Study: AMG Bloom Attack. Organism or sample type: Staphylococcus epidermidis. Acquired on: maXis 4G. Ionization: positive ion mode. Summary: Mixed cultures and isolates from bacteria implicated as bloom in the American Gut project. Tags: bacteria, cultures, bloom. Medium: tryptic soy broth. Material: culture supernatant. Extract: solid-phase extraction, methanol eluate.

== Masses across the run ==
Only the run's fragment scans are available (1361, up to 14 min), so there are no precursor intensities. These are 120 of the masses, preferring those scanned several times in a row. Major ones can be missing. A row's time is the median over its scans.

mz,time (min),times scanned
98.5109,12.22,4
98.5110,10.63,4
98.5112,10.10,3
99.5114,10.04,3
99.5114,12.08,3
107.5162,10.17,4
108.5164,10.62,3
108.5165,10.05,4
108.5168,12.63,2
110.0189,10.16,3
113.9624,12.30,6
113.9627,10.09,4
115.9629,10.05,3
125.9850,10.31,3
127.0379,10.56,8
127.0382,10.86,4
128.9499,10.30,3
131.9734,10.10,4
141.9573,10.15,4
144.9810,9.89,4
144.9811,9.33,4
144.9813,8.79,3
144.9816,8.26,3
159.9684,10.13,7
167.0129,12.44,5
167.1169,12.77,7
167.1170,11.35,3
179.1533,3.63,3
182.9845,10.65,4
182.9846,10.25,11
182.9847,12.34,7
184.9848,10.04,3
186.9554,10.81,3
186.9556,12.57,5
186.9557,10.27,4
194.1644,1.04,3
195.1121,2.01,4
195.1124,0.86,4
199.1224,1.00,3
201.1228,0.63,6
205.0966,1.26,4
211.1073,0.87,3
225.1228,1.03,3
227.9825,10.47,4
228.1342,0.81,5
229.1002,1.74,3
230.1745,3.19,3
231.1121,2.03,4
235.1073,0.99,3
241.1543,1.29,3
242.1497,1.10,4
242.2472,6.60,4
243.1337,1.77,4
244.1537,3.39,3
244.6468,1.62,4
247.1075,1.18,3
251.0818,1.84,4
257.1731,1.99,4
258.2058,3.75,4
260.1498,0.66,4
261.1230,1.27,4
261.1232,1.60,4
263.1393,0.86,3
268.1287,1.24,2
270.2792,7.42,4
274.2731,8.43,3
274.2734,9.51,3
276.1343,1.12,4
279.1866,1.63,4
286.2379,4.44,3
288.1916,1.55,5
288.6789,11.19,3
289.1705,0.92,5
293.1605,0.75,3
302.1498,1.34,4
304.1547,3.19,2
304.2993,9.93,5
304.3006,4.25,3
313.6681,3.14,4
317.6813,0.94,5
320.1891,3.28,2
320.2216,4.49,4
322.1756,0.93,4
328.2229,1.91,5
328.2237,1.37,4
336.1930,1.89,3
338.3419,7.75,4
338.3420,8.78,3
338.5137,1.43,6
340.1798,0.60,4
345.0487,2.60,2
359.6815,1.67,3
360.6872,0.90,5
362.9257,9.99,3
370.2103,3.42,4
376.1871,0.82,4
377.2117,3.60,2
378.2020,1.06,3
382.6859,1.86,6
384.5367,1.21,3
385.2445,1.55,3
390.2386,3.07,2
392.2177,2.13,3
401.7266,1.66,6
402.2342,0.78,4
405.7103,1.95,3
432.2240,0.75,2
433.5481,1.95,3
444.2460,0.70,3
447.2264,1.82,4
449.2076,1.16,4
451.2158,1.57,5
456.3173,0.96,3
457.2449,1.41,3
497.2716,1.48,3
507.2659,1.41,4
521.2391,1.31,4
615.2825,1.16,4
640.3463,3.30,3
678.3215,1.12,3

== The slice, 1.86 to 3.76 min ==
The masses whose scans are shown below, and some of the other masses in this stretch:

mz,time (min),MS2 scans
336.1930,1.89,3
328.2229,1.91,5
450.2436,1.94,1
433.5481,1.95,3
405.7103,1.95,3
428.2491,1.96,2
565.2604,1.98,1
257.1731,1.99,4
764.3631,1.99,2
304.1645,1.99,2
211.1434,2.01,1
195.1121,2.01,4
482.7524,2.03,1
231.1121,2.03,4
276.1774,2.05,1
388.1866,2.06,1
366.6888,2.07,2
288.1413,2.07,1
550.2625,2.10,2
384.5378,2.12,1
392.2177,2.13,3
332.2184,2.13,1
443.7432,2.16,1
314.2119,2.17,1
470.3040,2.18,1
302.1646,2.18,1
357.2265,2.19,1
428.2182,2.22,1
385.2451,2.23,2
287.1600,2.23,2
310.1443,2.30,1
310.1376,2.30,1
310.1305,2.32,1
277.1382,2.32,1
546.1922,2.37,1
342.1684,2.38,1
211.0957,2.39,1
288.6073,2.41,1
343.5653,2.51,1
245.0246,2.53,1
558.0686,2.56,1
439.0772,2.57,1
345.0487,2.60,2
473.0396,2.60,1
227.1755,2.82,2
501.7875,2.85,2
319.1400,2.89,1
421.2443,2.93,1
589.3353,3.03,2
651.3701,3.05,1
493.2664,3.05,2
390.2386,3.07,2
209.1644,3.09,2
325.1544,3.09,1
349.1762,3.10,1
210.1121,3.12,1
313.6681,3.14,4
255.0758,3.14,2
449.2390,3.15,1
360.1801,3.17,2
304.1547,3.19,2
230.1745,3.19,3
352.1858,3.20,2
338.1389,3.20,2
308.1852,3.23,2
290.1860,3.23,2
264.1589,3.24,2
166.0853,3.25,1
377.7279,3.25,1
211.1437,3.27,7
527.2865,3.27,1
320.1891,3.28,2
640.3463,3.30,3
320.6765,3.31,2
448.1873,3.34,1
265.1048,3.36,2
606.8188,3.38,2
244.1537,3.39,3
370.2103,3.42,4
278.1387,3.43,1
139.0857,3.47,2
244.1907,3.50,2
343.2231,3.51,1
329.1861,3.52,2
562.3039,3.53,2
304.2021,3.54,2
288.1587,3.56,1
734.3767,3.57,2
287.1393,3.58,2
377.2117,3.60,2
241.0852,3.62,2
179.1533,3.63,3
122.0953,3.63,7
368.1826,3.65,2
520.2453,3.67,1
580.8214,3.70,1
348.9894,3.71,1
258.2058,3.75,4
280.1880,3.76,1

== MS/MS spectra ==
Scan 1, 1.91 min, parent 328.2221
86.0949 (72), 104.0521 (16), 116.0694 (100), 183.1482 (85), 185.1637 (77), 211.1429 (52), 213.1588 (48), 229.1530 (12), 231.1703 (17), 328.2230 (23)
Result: Likely formula C16H29N3O4 ([M+H]+, ion C16H30N3O4+). Estimated probability 0.98. Likely class: Carboxylic acids and derivatives.
Peaks: 328.2230 C16H30N3O4+ (precursor); 231.1703 C11H23N2O3+ (loss of C5H7NO); 229.1530 C11H21N2O3+ (loss of C5H9NO); 213.1588 C11H21N2O2+; 211.1429 C11H19N2O2+; 185.1637 C10H21N2O+; 183.1482 C10H19N2O+; 116.0694 C5H10NO2+; 86.0949 C5H12N+
Chance of each structure for C16H29N3O4 [M+H]+: Val-Leu-Pro, CC(C)CC(NC(=O)C(N)C(C)C)C(=O)N1CCCC1C(=O)O, p=0.29; Val-Ile-Pro, CCC(C)C(NC(=O)C(N)C(C)C)C(=O)N1CCCC1C(=O)O, p=0.15; Ile-Val-Pro, CCC(C)C(N)C(=O)NC(C(=O)N1CCCC1C(=O)O)C(C)C, p=0.03; Leu-Val-Pro, CC(C)CC(N)C(=O)NC(C(=O)N1CCCC1C(=O)O)C(C)C, p=0.03; other, p=0.50

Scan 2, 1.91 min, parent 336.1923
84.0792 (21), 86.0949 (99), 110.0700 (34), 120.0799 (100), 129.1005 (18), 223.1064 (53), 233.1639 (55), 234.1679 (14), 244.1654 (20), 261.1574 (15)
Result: Tentatively Leu-Phe-Gly, CC(C)CC(N)C(=O)NC(Cc1ccccc1)C(=O)NCC(=O)O or a related isomer (C17H25N3O4, [M+H]+). Estimated probability 0.52. Likely class: Polypeptides.
Peaks: 261.1574 C15H21N2O2+ (loss of C2H5NO2); 233.1639 C14H21N2O+; 223.1064 C11H15N2O3+; 129.1005 C6H13N2O+; 120.0799 C8H10N+; 110.0700 C5H8N3+; 86.0949 C5H12N+; 84.0792 C5H10N+
Chance of each structure for C17H25N3O4 [M+H]+: Leu-Phe-Gly, CC(C)CC(N)C(=O)NC(Cc1ccccc1)C(=O)NCC(=O)O, p=0.38; Ile-Phe-Gly, CCC(C)C(N)C(=O)NC(Cc1ccccc1)C(=O)NCC(=O)O, p=0.07; other, p=0.55

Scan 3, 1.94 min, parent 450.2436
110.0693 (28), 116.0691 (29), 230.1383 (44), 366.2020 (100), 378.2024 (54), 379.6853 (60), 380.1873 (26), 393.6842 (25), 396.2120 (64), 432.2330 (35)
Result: Best ion formula, uncertain: C19H36N3O9+. Estimated probability 0.60.
Peaks: 432.2330 C19H34N3O8+ (loss of H2O); 396.2120 C19H30N3O6+ (loss of 3 H2O); 380.1873 C16H30NO9+ (loss of C3H6N2); 378.2024 C19H28N3O5+; 366.2020 C18H28N3O5+; 230.1383 C11H20NO4+; 116.0691 C5H10NO2+; 110.0693 C5H8N3+
Chance of each structure for C19H35N3O9 [M+H]+: CC(C)CC(NCC(=O)C(O)C(O)C(O)CO)C(=O)NCC(=O)NC(C(=O)O)C(C)C (in silico), p=0.06; CCC(C)C(NCC(=O)C(O)C(O)C(O)CO)C(=O)NCC(=O)NC(C(=O)O)C(C)C (in silico), p=0.04; other, p=0.90

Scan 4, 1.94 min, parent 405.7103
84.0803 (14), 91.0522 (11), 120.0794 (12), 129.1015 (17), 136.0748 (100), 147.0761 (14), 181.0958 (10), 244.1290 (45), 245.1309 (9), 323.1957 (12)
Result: Low-mass fragments fit 84.0803 C5H10N+. No formula scored well. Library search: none.

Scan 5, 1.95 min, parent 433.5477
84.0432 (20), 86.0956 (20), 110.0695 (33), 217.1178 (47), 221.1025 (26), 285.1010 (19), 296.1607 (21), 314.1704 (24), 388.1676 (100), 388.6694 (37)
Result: Low-mass fragments fit 86.0956 C5H12N+. Often a marker: 86.0956 (leucine or isoleucine immonium); isomers are possible. No formula scored well. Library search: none.

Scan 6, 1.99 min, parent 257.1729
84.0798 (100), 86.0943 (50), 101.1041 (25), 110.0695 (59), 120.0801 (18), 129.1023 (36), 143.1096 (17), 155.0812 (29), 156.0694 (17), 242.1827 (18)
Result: Low-mass fragments fit 86.0943 C5H12N+, 84.0798 C5H10N+. Often a marker: 86.0943 (leucine or isoleucine immonium), 84.0798 (lysine or pipecolate immonium); isomers are possible. No formula scored well. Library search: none.

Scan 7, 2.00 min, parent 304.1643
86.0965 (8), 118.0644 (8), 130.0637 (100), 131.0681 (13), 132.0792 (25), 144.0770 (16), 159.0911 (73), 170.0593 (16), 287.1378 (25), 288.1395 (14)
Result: Tentatively tryptophylvaline, CC(C)C(NC(=O)C(N)Cc1c[nH]c2ccccc12)C(=O)O or a related isomer (C16H21N3O3, [M+H]+). Estimated probability 0.52. Likely class: Carboxylic acids and derivatives.
Peaks: 287.1378 C16H19N2O3+ (loss of NH3); 170.0593 C11H8NO+; 159.0911 C10H11N2+; 132.0792 C9H10N+; 130.0637 C9H8N+; 118.0644 C8H8N+; 86.0965 C5H12N+

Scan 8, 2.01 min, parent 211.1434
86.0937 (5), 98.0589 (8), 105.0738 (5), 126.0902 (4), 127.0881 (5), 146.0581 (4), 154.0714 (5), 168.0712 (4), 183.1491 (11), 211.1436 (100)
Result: Ion formula C11H19N2O2+; adduct and structure open. A better scan would help confirm this.

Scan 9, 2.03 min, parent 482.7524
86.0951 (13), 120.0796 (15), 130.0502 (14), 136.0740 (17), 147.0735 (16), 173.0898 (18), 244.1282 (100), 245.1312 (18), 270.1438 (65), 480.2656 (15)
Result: Low-mass fragments fit 86.0951 C5H12N+. No formula scored well. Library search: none.

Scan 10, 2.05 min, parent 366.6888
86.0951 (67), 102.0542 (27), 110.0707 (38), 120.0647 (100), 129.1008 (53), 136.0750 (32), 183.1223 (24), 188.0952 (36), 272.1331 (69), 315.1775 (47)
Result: Low-mass fragments fit 120.0647 C4H10NO3+, 102.0542 C4H8NO2+, 86.0951 C5H12N+. Often a marker: 86.0951 (leucine or isoleucine immonium); isomers are possible. No formula scored well. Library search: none.

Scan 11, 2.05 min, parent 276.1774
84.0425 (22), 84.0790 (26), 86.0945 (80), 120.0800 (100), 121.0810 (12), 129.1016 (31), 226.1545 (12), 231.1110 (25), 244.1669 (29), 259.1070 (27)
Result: Low-mass fragments fit 86.0945 C5H12N+, 84.0790 C5H10N+. Often a marker: 86.0945 (leucine or isoleucine immonium), 84.0790 (lysine or pipecolate immonium); isomers are possible. No formula scored well. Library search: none.

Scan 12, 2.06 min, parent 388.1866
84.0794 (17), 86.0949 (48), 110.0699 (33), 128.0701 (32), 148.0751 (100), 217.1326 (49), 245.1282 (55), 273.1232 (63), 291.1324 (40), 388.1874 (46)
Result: Best ion formula, uncertain: C18H27N3NaO5+. This ion alone may not settle the call. Estimated probability 0.52.
Peaks: 273.1232 C15H17N2O3+; 217.1326 C13H17N2O+; 148.0751 C9H10NO+; 128.0701 C6H10NO2+; 110.0699 C5H8N3+; 86.0949 C5H12N+; 84.0794 C5H10N+

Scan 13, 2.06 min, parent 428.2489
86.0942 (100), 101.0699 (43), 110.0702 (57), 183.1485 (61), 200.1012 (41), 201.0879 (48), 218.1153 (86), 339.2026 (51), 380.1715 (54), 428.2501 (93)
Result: Likely formula C19H33N5O6 ([M+H]+, ion C19H34N5O6+). Estimated probability 0.92. Likely class: Polypeptides. A better scan would help confirm this.
Peaks: 428.2501 C19H34N5O6+ (precursor); 339.2026 C16H27N4O4+ (loss of C3H7NO2); 218.1153 C13H16NO2+; 200.1012 C8H14N3O3+; 183.1485 C10H19N2O+; 110.0702 C5H8N3+; 101.0699 C4H9N2O+; 86.0942 C5H12N+
Chance of each structure for C19H33N5O6 [M+H]+: CCC(C)C(NC(=O)C(C)N)C(=O)N1CCCC1C(=O)NC(CCC(N)=O)C(=O)O (in silico), p=0.07; CC(C)CC(NC(=O)C(C)N)C(=O)N1CCCC1C(=O)NC(CCC(N)=O)C(=O)O (in silico), p=0.05; other, p=0.88

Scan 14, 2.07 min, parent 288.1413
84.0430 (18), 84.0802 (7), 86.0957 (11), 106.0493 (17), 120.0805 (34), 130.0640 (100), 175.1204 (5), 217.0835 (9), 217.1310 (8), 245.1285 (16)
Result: Candidate ion formulas, none certain: C13H22NO6+ 0.60; C11H23NNaO6+ 0.09. If right, neutral C13H21NO6, [M+H]+. Under C13H22NO6+: peaks explained: 217.0835 C13H13O3+, 130.0640 C9H8N+, 120.0805 C8H10N+, 106.0493 C3H8NO3+, 86.0957 C5H12N+, 84.0802 C5H10N+, 84.0430 C4H6NO+. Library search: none.

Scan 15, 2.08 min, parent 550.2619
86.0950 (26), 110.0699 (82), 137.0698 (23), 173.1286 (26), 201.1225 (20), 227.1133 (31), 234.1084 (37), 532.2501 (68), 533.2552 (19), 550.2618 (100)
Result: Losses from the precursor: H2O to 532.2501. Low-mass fragments fit 86.0950 C5H12N+. Often a marker: 86.0950 (leucine or isoleucine immonium); isomers are possible. Candidate ion formulas, none certain: C23H40N3O12+ 0.09. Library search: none.

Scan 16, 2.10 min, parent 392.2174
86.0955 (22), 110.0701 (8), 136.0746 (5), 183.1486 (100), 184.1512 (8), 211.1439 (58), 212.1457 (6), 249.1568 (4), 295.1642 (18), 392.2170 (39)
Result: Tentatively Pro-Leu-Tyr, CC(C)CC(NC(=O)C1CCCN1)C(=O)NC(Cc1ccc(O)cc1)C(=O)O or a related isomer (C20H29N3O5, [M+H]+). Estimated probability 0.51.
Peaks: 392.2170 C20H30N3O5+ (precursor); 295.1642 C15H23N2O4+ (loss of C5H7NO); 211.1439 C11H19N2O2+; 183.1486 C10H19N2O+; 136.0746 C8H10NO+; 110.0701 C5H8N3+; 86.0955 C5H12N+
Chance of each structure for C20H29N3O5 [M+H]+: Pro-Leu-Tyr, CC(C)CC(NC(=O)C1CCCN1)C(=O)NC(Cc1ccc(O)cc1)C(=O)O, p=0.14; Pro-Ile-Tyr, CCC(C)C(NC(=O)C1CCCN1)C(=O)NC(Cc1ccc(O)cc1)C(=O)O, p=0.07; other, p=0.79

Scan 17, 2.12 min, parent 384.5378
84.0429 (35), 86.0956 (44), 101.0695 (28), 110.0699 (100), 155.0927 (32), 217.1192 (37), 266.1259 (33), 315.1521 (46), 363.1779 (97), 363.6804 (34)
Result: Low-mass fragments fit 101.0695 C4H9N2O+, 86.0956 C5H12N+. Often a marker: 86.0956 (leucine or isoleucine immonium); isomers are possible. No formula scored well. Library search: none.

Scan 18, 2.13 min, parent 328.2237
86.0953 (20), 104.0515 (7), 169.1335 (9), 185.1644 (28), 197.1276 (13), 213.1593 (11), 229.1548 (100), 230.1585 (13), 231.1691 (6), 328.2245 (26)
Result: Likely formula C16H29N3O4 ([M+H]+, ion C16H30N3O4+). Estimated probability 0.97. Likely class: Carboxylic acids and derivatives.
Peaks: 328.2245 C16H30N3O4+ (precursor); 231.1691 C11H23N2O3+ (loss of C5H7NO); 229.1548 C11H21N2O3+ (loss of C5H9NO); 213.1593 C11H21N2O2+; 197.1276 C10H17N2O2+; 185.1644 C10H21N2O+; 169.1335 C9H17N2O+; 86.0953 C5H12N+
Chance of each structure for C16H29N3O4 [M+H]+: Diprotin B, CC(C)CC(NC(=O)C1CCCN1C(=O)C(N)C(C)C)C(=O)O, p=0.44; CCC(C)C(NC(=O)C1CCCN1C(=O)C(N)C(C)C)C(=O)O, p=0.30; other, p=0.26

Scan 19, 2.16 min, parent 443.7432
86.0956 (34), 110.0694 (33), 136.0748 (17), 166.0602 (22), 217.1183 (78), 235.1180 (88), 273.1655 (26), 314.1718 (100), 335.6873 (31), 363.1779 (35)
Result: Low-mass fragments fit 86.0956 C5H12N+. Often a marker: 86.0956 (leucine or isoleucine immonium); isomers are possible. No formula scored well. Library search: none.

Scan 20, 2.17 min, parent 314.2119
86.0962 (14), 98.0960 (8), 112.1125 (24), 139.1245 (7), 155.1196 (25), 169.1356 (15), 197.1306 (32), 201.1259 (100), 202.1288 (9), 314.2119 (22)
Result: Candidate ion formulas, none certain: C20H28NO2+ 0.71. If right, neutral C20H27NO2, [M+H]+. Under C20H28NO2+: fragments: 201.1259 C14H17O+, 197.1306 C15H17+, 112.1125 C7H14N+, 98.0960 C6H12N+, 86.0962 C5H12N+. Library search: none.

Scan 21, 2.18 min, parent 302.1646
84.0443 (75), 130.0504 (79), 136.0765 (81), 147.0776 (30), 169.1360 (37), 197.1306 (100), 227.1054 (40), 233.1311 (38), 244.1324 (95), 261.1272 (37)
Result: Low-mass fragments fit 84.0443 C4H6NO+. Often a marker: 84.0443 (glutamate or glutamine fragment); isomers are possible. No formula scored well. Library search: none.

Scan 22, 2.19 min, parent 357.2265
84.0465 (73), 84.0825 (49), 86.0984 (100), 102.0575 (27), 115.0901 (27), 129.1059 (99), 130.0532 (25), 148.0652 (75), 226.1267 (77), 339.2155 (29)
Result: Losses from the precursor: H2O to 339.2155. No formula scored well. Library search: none.

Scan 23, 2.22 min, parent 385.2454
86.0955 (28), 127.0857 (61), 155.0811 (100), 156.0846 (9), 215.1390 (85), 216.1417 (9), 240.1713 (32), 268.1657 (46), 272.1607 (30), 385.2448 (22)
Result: Likely formula C18H32N4O5 ([M+H]+, ion C18H33N4O5+). Estimated probability 0.99. Likely class: Polypeptides.
Peaks: 385.2448 C18H33N4O5+ (precursor); 268.1657 C13H22N3O3+; 215.1390 C10H19N2O3+; 155.0811 C7H11N2O2+; 127.0857 C6H11N2O+; 86.0955 C5H12N+

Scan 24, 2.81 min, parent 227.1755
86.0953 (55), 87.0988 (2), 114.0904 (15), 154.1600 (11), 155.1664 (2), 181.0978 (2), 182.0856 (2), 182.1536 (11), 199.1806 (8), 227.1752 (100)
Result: Likely formula C12H22N2O2 ([M+H]+, ion C12H23N2O2+). Estimated probability 0.96. Likely class: Carboxylic acids and derivatives.
Peaks: 227.1752 C12H23N2O2+ (precursor); 199.1806 C11H23N2O+ (loss of CO); 182.1536 C11H20NO+ (loss of CH3NO); 114.0904 C6H12NO+; 86.0953 C5H12N+
Chance of each structure for C12H22N2O2 [M+H]+: Cyclo(L-leucyl-leucyl), CC(C)CC1NC(=O)C(CC(C)C)NC1=O, p=0.51; Cyclo-(Leu-Ile), CCC(C)C1N=C(O)C(CC(C)C)N=C1O, p=0.04; other, p=0.45

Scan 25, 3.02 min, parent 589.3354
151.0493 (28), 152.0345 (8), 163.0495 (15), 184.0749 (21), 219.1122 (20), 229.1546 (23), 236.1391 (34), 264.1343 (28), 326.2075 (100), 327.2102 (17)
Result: Likely formula C29H44N6O7 ([M+H]+, ion C29H45N6O7+). Estimated probability 0.94.
Peaks: 229.1546 C11H21N2O3+; 219.1122 C12H15N2O2+; 184.0749 C12H10NO+; 163.0495 C8H7N2O2+; 152.0345 C7H6NO3+; 151.0493 C7H7N2O2+

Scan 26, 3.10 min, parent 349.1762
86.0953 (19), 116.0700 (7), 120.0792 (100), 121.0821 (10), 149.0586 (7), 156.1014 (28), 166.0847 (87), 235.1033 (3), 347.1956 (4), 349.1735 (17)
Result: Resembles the [M+H]+ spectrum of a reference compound (CCCC=CC(=O)NC(Cc1ccccc1)C(=O)O, m/z 262.1438); the precursor differs by +C3H5NO2. So [M+H]+ of C18H24N2O5. Treat the relationship as a lead only.
Peaks: 349.1735 C18H25N2O5+ (precursor); 166.0847 C9H12NO2+; 156.1014 C8H14NO2+; 149.0586 C9H9O2+; 120.0792 C8H10N+; 86.0953 C5H12N+

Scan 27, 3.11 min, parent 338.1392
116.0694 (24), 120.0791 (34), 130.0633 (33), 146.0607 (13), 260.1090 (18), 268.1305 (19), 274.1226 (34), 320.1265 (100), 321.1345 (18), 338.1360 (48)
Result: Ion formula C20H20NO4+; adduct and structure open. Estimated probability 0.98.
Peaks: 338.1360 C20H20NO4+ (precursor); 320.1265 C20H18NO3+ (loss of H2O); 274.1226 C19H16NO+ (loss of CH2O2 + H2O); 268.1305 C17H18NO2+ (loss of C3H2O2); 146.0607 C9H8NO+; 130.0633 C9H8N+; 120.0791 C8H10N+; 116.0694 C5H10NO2+

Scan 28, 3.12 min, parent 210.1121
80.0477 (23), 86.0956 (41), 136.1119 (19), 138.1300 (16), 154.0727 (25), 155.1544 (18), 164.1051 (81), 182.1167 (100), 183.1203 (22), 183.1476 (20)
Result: Ion formula C11H16NO3+; adduct and structure open. Estimated probability 0.98.
Peaks: 182.1167 C10H16NO2+ (loss of CO); 164.1051 C10H14NO+ (loss of CH2O2); 136.1119 C9H14N+ (loss of C2H2O3); 86.0956 C5H12N+; 80.0477 C5H6N+

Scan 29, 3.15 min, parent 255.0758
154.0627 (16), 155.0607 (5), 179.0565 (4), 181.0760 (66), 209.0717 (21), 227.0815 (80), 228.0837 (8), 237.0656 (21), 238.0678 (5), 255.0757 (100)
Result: Ion formula C14H11N2O3+; adduct and structure open. Estimated probability 1.00.
Peaks: 255.0757 C14H11N2O3+ (precursor); 237.0656 C14H9N2O2+ (loss of H2O); 227.0815 C13H11N2O2+ (loss of CO); 209.0717 C13H9N2O+ (loss of CH2O2); 181.0760 C12H9N2+ (loss of C2H2O3); 155.0607 C10H7N2+; 154.0627 C11H8N+

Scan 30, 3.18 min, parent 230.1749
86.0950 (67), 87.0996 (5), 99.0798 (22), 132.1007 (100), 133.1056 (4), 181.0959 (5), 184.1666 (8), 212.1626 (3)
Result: Likely formula C12H23NO3 ([M+H]+, ion C12H24NO3+). Estimated probability 1.00. Likely class: Carboxylic acids and derivatives.
Peaks: 184.1666 C11H22NO+ (loss of CH2O2); 132.1007 C6H14NO2+ (loss of C6H10O); 99.0798 C6H11O+; 86.0950 C5H12N+

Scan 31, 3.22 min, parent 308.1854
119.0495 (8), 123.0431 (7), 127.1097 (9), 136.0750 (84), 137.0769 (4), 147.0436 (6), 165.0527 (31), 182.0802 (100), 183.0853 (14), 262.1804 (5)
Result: [M+H]+, C17H25NO4, CCCCCCCC(=O)NC(Cc1ccc(O)cc1)C(=O)O, Tyr-C8:0 [level 2].
Peaks: 262.1804 C16H24NO2+ (loss of CH2O2); 182.0802 C9H12NO3+ (*NC(Cc1ccc(O)cc1)C(=O)O); 165.0527 C9H9O3+ (*C(Cc1ccc(O)cc1)C(=O)O); 147.0436 C9H7O2+; 136.0750 C8H10NO+ tyrosine immonium; 127.1097 C8H15O+ (*C(=O)CCCCCCC); 123.0431 C7H7O2+; 119.0495 C8H7O+

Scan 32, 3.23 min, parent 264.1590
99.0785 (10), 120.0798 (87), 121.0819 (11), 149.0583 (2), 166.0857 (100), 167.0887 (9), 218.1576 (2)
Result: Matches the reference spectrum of Phe-C6:0. Formula C15H21NO3, ion [M+H]+, structure C(=O)(O)C(Cc1ccccc1)NC(=O)CCCCC. Regioisomers cannot be ruled out by MS2.
Peaks: 166.0857 C9H12NO2+ (*NC(Cc1ccccc1)C(=O)O); 149.0583 C9H9O2+ (*C(Cc1ccccc1)C(=O)O); 120.0798 C8H10N+ phenylalanine immonium; 99.0785 C6H11O+ (*C(=O)CCCCC)

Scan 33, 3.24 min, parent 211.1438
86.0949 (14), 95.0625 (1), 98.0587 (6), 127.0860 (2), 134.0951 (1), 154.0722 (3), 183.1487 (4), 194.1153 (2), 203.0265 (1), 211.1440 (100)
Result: Ion formula C11H19N2O2+; adduct and structure open. Estimated probability 0.94.
Peaks: 211.1440 C11H19N2O2+ (precursor); 194.1153 C11H16NO2+ (loss of NH3); 183.1487 C10H19N2O+ (loss of CO); 134.0951 C9H12N+ (loss of C2H7NO2); 127.0860 C6H11N2O+ (loss of C5H8O); 98.0587 C5H8NO+; 86.0949 C5H12N+

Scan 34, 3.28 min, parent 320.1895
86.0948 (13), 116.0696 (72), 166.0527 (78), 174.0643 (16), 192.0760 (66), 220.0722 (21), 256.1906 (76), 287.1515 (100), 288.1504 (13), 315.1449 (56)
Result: Likely formula C15H29NO4S ([M+H]+, ion C15H30NO4S+). Estimated probability 0.94. Likely class: Carboxylic acids and derivatives.
Peaks: 256.1906 C14H26NO3+ (loss of CH4OS); 166.0527 C5H12NO3S+; 116.0696 C5H10NO2+; 86.0948 C5H12N+
Chance of each structure for C15H29NO4S [M+H]+: 2-(decanoylamino)-4-methylsulfinylbutanoic acid, CCCCCCCCCC(=O)NC(CCS(C)=O)C(=O)O (in silico), p=0.10; other, p=0.90

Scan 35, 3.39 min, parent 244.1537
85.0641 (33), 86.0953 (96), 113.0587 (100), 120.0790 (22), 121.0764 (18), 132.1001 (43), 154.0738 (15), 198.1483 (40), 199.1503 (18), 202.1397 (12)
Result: Ion formula C12H22NO4+; adduct and structure open. Estimated probability 1.00. Likely class: Carboxylic acids and derivatives.
Peaks: 198.1483 C11H20NO2+ (loss of CH2O2); 132.1001 C6H14NO2+; 120.0790 C8H10N+; 113.0587 C6H9O2+; 86.0953 C5H12N+; 85.0641 C5H9O+

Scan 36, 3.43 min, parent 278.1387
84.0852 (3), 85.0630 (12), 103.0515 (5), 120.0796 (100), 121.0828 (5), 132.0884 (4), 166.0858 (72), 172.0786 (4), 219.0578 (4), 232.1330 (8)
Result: Likely formula C15H19NO4 ([M+H]+, ion C15H20NO4+). Estimated probability 0.96. Likely class: Carboxylic acids and derivatives.
Peaks: 232.1330 C14H18NO2+ (loss of CH2O2); 166.0858 C9H12NO2+; 120.0796 C8H10N+; 85.0630 C5H9O+
Chance of each structure for C15H19NO4 [M+H]+: CC(C)CC(=O)C(=O)NC(Cc1ccccc1)C(=O)O (in silico), p=0.07; 2-(5-oxohexanoylamino)-3-phenylpropanoic acid, CC(=O)CCCC(=O)NC(Cc1ccccc1)C(=O)O, p=0.05; other, p=0.88

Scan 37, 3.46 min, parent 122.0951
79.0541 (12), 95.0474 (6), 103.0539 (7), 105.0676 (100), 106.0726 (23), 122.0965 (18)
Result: Ion formula C8H12N+; adduct and structure open. Estimated probability 1.00. Likely class: Benzene and substituted derivatives.
Peaks: 122.0965 C8H12N+ (precursor); 105.0676 C8H9+ (loss of NH3); 79.0541 C6H7+ (loss of C2H5N)

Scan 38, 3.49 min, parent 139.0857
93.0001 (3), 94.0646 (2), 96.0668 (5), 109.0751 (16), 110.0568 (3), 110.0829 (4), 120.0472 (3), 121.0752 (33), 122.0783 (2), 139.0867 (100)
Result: Likely formula C7H10N2O ([M+H]+, ion C7H11N2O+). Estimated probability 0.92.
Peaks: 139.0867 C7H11N2O+ (precursor); 121.0752 C7H9N2+ (loss of H2O); 109.0751 C6H9N2+ (loss of CH2O); 94.0646 C6H8N+ (loss of CH3NO)
Chance of each structure for C7H10N2O [M+H]+: 2-(3-methylpyrazin-2-yl)ethanol, Cc1nccnc1CCO, p=0.23; 2-(6-methylpyrazin-2-yl)ethanol, Cc1cncc(CCO)n1, p=0.21; 2-(5-methylpyrazin-2-yl)ethanol, Cc1cnc(CCO)cn1, p=0.05; 3-(2-methyl-1H-imidazol-5-yl)prop-2-en-1-ol, Cc1ncc(C=CCO)[nH]1, p=0.03; other, p=0.48

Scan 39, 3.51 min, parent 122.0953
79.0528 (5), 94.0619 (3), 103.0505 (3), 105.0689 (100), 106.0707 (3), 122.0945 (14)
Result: Ion formula C8H12N+; adduct and structure open. Estimated probability 1.00.
Peaks: 122.0945 C8H12N+ (precursor); 105.0689 C8H9+ (loss of NH3); 79.0528 C6H7+ (loss of C2H5N)

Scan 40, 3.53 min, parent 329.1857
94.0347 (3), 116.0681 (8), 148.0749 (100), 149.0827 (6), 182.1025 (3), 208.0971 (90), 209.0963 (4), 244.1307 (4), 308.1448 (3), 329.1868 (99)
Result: Best ion formula, uncertain: C19H25N2O3+. Estimated probability 0.67.
Peaks: 329.1868 C19H25N2O3+ (precursor); 209.0963 C15H13O+; 208.0971 C11H14NO3+; 148.0749 C9H10NO+; 116.0681 C5H10NO2+

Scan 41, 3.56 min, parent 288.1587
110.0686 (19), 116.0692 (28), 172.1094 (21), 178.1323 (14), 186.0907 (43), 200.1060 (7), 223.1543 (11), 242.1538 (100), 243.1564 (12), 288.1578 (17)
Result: Likely formula C17H21NO3 ([M+H]+, ion C17H22NO3+). Estimated probability 0.92.
Peaks: 288.1578 C17H22NO3+ (precursor); 242.1538 C16H20NO+ (loss of CH2O2); 200.1060 C13H14NO+ (loss of C4H8O2); 186.0907 C12H12NO+; 172.1094 C12H14N+; 116.0692 C5H10NO2+

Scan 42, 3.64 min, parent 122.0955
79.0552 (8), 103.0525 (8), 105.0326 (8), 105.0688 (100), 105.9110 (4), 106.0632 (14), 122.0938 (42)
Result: Phenethylamine, NCCc1ccccc1; C8H11N, [M+H]+. No standard was run. Estimated probability 0.90.
Peaks: 106.0632 C7H8N+ (loss of CH4); 105.0688 C8H9+ (loss of NH3); 79.0552 C6H7+ (loss of C2H5N)
Chance of each structure for C8H11N [M+H]+: Phenethylamine, NCCc1ccccc1, p=0.90; other, p=0.10

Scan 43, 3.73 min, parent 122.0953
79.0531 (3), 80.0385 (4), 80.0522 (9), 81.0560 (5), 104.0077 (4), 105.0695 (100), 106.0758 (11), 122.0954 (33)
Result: Ion formula C8H12N+; adduct and structure open. Estimated probability 1.00. Likely class: Benzene and substituted derivatives.
Peaks: 122.0954 C8H12N+ (precursor); 105.0695 C8H9+ (loss of NH3)

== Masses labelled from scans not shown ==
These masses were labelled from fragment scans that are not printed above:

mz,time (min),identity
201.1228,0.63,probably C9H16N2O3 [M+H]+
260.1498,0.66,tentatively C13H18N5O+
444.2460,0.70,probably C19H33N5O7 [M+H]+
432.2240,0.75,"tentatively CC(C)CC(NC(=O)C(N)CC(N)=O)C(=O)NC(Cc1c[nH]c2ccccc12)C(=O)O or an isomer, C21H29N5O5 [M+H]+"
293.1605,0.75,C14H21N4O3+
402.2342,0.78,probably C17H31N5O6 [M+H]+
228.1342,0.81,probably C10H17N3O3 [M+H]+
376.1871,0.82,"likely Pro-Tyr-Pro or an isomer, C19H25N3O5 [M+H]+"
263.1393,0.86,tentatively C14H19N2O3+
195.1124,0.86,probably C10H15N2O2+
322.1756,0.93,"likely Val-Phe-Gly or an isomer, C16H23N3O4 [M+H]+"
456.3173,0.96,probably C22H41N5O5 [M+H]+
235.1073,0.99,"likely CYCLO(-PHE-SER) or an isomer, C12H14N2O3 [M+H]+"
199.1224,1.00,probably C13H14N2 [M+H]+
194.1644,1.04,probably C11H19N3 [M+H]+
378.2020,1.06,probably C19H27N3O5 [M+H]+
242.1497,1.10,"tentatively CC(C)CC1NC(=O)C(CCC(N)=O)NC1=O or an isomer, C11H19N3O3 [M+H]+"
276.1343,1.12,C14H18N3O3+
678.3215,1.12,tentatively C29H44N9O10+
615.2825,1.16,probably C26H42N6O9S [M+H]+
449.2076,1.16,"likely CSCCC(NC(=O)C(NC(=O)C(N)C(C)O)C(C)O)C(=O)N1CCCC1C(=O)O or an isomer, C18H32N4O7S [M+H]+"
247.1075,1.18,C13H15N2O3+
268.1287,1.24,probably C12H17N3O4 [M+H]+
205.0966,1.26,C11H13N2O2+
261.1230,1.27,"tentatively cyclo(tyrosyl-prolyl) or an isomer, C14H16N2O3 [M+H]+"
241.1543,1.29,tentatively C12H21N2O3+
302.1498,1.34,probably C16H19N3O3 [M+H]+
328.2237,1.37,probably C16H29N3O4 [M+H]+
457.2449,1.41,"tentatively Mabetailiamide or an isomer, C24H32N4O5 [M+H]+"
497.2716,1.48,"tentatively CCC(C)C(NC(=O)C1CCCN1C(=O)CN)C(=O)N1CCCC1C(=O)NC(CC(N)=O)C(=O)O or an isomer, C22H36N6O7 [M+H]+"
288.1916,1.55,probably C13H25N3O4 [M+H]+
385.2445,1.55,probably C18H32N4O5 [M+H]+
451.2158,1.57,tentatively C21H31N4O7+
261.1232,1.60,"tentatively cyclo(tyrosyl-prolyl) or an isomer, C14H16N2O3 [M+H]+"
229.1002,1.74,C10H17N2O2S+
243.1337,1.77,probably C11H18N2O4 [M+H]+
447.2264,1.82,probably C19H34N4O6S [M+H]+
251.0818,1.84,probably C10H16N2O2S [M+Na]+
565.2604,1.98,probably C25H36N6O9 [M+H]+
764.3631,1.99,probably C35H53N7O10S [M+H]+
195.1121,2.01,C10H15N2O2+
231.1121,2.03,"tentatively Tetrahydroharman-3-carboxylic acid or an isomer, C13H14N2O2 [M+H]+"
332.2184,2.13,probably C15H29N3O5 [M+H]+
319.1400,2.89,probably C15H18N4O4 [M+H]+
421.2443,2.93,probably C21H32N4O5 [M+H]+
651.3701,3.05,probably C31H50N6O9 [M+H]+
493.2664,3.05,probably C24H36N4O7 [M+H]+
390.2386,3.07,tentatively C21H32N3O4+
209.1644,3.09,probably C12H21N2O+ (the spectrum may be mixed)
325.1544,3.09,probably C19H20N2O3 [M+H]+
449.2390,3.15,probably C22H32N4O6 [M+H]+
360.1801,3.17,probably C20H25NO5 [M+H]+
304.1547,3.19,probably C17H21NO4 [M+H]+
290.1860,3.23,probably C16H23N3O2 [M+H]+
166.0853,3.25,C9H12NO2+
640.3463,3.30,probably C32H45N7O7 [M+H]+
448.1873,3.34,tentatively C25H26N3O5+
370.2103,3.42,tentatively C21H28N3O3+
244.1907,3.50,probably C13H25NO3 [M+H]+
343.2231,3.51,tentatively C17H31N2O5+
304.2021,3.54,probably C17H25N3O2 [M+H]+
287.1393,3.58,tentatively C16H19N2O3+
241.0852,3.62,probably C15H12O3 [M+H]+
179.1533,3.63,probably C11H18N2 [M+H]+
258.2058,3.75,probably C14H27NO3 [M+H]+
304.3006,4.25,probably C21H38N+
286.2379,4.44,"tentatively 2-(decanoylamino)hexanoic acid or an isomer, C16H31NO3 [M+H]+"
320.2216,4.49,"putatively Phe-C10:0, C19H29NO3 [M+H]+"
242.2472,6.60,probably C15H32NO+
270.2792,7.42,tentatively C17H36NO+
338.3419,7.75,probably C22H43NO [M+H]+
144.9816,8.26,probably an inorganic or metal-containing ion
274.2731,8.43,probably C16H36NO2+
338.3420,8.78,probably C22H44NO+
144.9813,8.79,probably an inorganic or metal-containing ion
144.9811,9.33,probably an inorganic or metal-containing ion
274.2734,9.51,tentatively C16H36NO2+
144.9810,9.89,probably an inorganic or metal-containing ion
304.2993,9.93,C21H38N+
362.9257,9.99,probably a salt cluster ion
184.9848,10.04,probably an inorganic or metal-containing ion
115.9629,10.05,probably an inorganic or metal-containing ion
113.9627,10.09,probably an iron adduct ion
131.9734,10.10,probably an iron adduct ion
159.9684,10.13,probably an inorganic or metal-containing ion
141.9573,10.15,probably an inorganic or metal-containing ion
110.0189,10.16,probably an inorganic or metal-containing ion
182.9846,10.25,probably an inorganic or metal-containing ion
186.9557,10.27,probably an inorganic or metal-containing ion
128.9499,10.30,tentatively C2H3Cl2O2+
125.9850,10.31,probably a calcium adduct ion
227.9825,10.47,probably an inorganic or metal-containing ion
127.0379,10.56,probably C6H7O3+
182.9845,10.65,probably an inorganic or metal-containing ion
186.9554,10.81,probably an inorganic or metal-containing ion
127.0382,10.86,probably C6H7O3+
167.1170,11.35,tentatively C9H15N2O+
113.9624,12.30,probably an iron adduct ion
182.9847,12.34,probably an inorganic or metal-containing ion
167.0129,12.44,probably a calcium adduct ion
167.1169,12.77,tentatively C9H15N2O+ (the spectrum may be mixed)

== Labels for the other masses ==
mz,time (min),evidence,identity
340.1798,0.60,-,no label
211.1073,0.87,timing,probably [M+H-NH3]+ of the molecule that gives 228.1342 (C10H17N3O3)
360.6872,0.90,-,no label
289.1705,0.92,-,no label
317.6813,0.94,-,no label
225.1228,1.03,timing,probably [M+H-NH3]+ of the molecule that gives 242.1497 (tentatively CC(C)CC1NC(=O)C(CCC(N)=O)NC1=O or an isomer)
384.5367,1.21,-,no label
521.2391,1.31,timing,probably [2M+H]+ of the molecule that gives 261.1230 (tentatively cyclo(tyrosyl-prolyl) or an isomer)
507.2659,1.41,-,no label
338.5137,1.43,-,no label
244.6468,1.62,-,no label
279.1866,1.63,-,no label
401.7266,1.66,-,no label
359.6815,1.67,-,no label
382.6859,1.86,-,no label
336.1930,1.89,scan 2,"tentatively Leu-Phe-Gly or an isomer, C17H25N3O4 [M+H]+"
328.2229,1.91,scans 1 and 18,probably C16H29N3O4 [M+H]+
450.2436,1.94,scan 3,tentatively C19H36N3O9+
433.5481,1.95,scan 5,no label
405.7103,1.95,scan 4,no label
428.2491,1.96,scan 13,probably C19H33N5O6 [M+H]+
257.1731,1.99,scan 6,no label
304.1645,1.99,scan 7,"tentatively tryptophylvaline or an isomer, C16H21N3O3 [M+H]+"
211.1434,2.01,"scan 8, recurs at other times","probably C11H19N2O2+ (perhaps background, or a peak's tail)"
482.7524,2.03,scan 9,no label
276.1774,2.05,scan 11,no label
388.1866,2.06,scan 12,tentatively C18H27N3NaO5+
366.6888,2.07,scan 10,no label
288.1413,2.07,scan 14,no label
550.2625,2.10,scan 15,no label
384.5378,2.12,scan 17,no label
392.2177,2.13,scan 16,"tentatively Pro-Leu-Tyr or an isomer, C20H29N3O5 [M+H]+"
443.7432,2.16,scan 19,no label
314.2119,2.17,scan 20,no label
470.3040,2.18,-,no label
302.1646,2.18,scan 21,no label
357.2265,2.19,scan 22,no label
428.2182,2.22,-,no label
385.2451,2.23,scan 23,probably C18H32N4O5 [M+H]+
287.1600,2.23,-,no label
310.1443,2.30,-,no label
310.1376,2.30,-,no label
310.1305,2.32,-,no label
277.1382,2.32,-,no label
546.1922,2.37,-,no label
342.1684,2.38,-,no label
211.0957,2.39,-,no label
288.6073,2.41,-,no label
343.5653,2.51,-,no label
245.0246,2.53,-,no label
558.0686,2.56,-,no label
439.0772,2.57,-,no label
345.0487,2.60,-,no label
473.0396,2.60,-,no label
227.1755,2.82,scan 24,probably C12H22N2O2 [M+H]+
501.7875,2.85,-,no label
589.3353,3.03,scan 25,probably C29H44N6O7 [M+H]+
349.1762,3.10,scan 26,probably C18H24N2O5 [M+H]+
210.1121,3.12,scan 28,C11H16NO3+
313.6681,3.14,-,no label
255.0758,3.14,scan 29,C14H11N2O3+
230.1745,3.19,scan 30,probably C12H23NO3 [M+H]+
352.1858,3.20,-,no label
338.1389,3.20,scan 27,C20H20NO4+
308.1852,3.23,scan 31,"putatively Tyr-C8:0, C17H25NO4 [M+H]+"
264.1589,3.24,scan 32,"putatively Phe-C6:0, C15H21NO3 [M+H]+"
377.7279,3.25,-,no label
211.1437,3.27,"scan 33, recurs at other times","C11H19N2O2+ (perhaps background, or a peak's tail)"
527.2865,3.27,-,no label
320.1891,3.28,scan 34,probably C15H29NO4S [M+H]+
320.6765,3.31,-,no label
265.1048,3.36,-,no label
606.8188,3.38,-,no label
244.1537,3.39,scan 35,C12H22NO4+
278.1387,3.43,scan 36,probably C15H19NO4 [M+H]+
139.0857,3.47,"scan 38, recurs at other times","probably C7H10N2O [M+H]+ (perhaps background, or a peak's tail)"
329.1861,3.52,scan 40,tentatively C19H25N2O3+
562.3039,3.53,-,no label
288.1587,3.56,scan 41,probably C17H21NO3 [M+H]+
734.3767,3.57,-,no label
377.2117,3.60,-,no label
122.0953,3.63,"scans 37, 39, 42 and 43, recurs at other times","Phenethylamine, C8H11N [M+H]+ (perhaps background, or a peak's tail)"
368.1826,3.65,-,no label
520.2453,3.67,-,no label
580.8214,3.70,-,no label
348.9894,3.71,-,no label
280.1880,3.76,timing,probably [M+Na]+ of the molecule that gives 258.2058 (C14H27NO3)
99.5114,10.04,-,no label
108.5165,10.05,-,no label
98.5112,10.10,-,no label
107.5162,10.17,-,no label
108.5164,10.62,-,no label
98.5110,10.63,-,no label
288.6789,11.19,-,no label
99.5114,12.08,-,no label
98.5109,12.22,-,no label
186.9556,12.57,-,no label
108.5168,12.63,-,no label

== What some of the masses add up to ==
- At 0.81 min, 2 masses probably come from one molecule, C10H17N3O3: 228.1342 [M+H]+ and 211.1073 [M+H-NH3]+.
- At 1.10 min, 2 masses probably come from one molecule, tentatively CC(C)CC1NC(=O)C(CCC(N)=O)NC1=O or an isomer (C11H19N3O3): 242.1497 [M+H]+ and 225.1228 [M+H-NH3]+.
- At 1.27 min, 2 masses probably come from one molecule, tentatively cyclo(tyrosyl-prolyl) or an isomer (C14H16N2O3): 261.1230 [M+H]+ and 521.2391 [2M+H]+.
- At 3.75 min, 2 masses probably come from one molecule, C14H27NO3: 258.2058 [M+H]+ and 280.1880 [M+Na]+.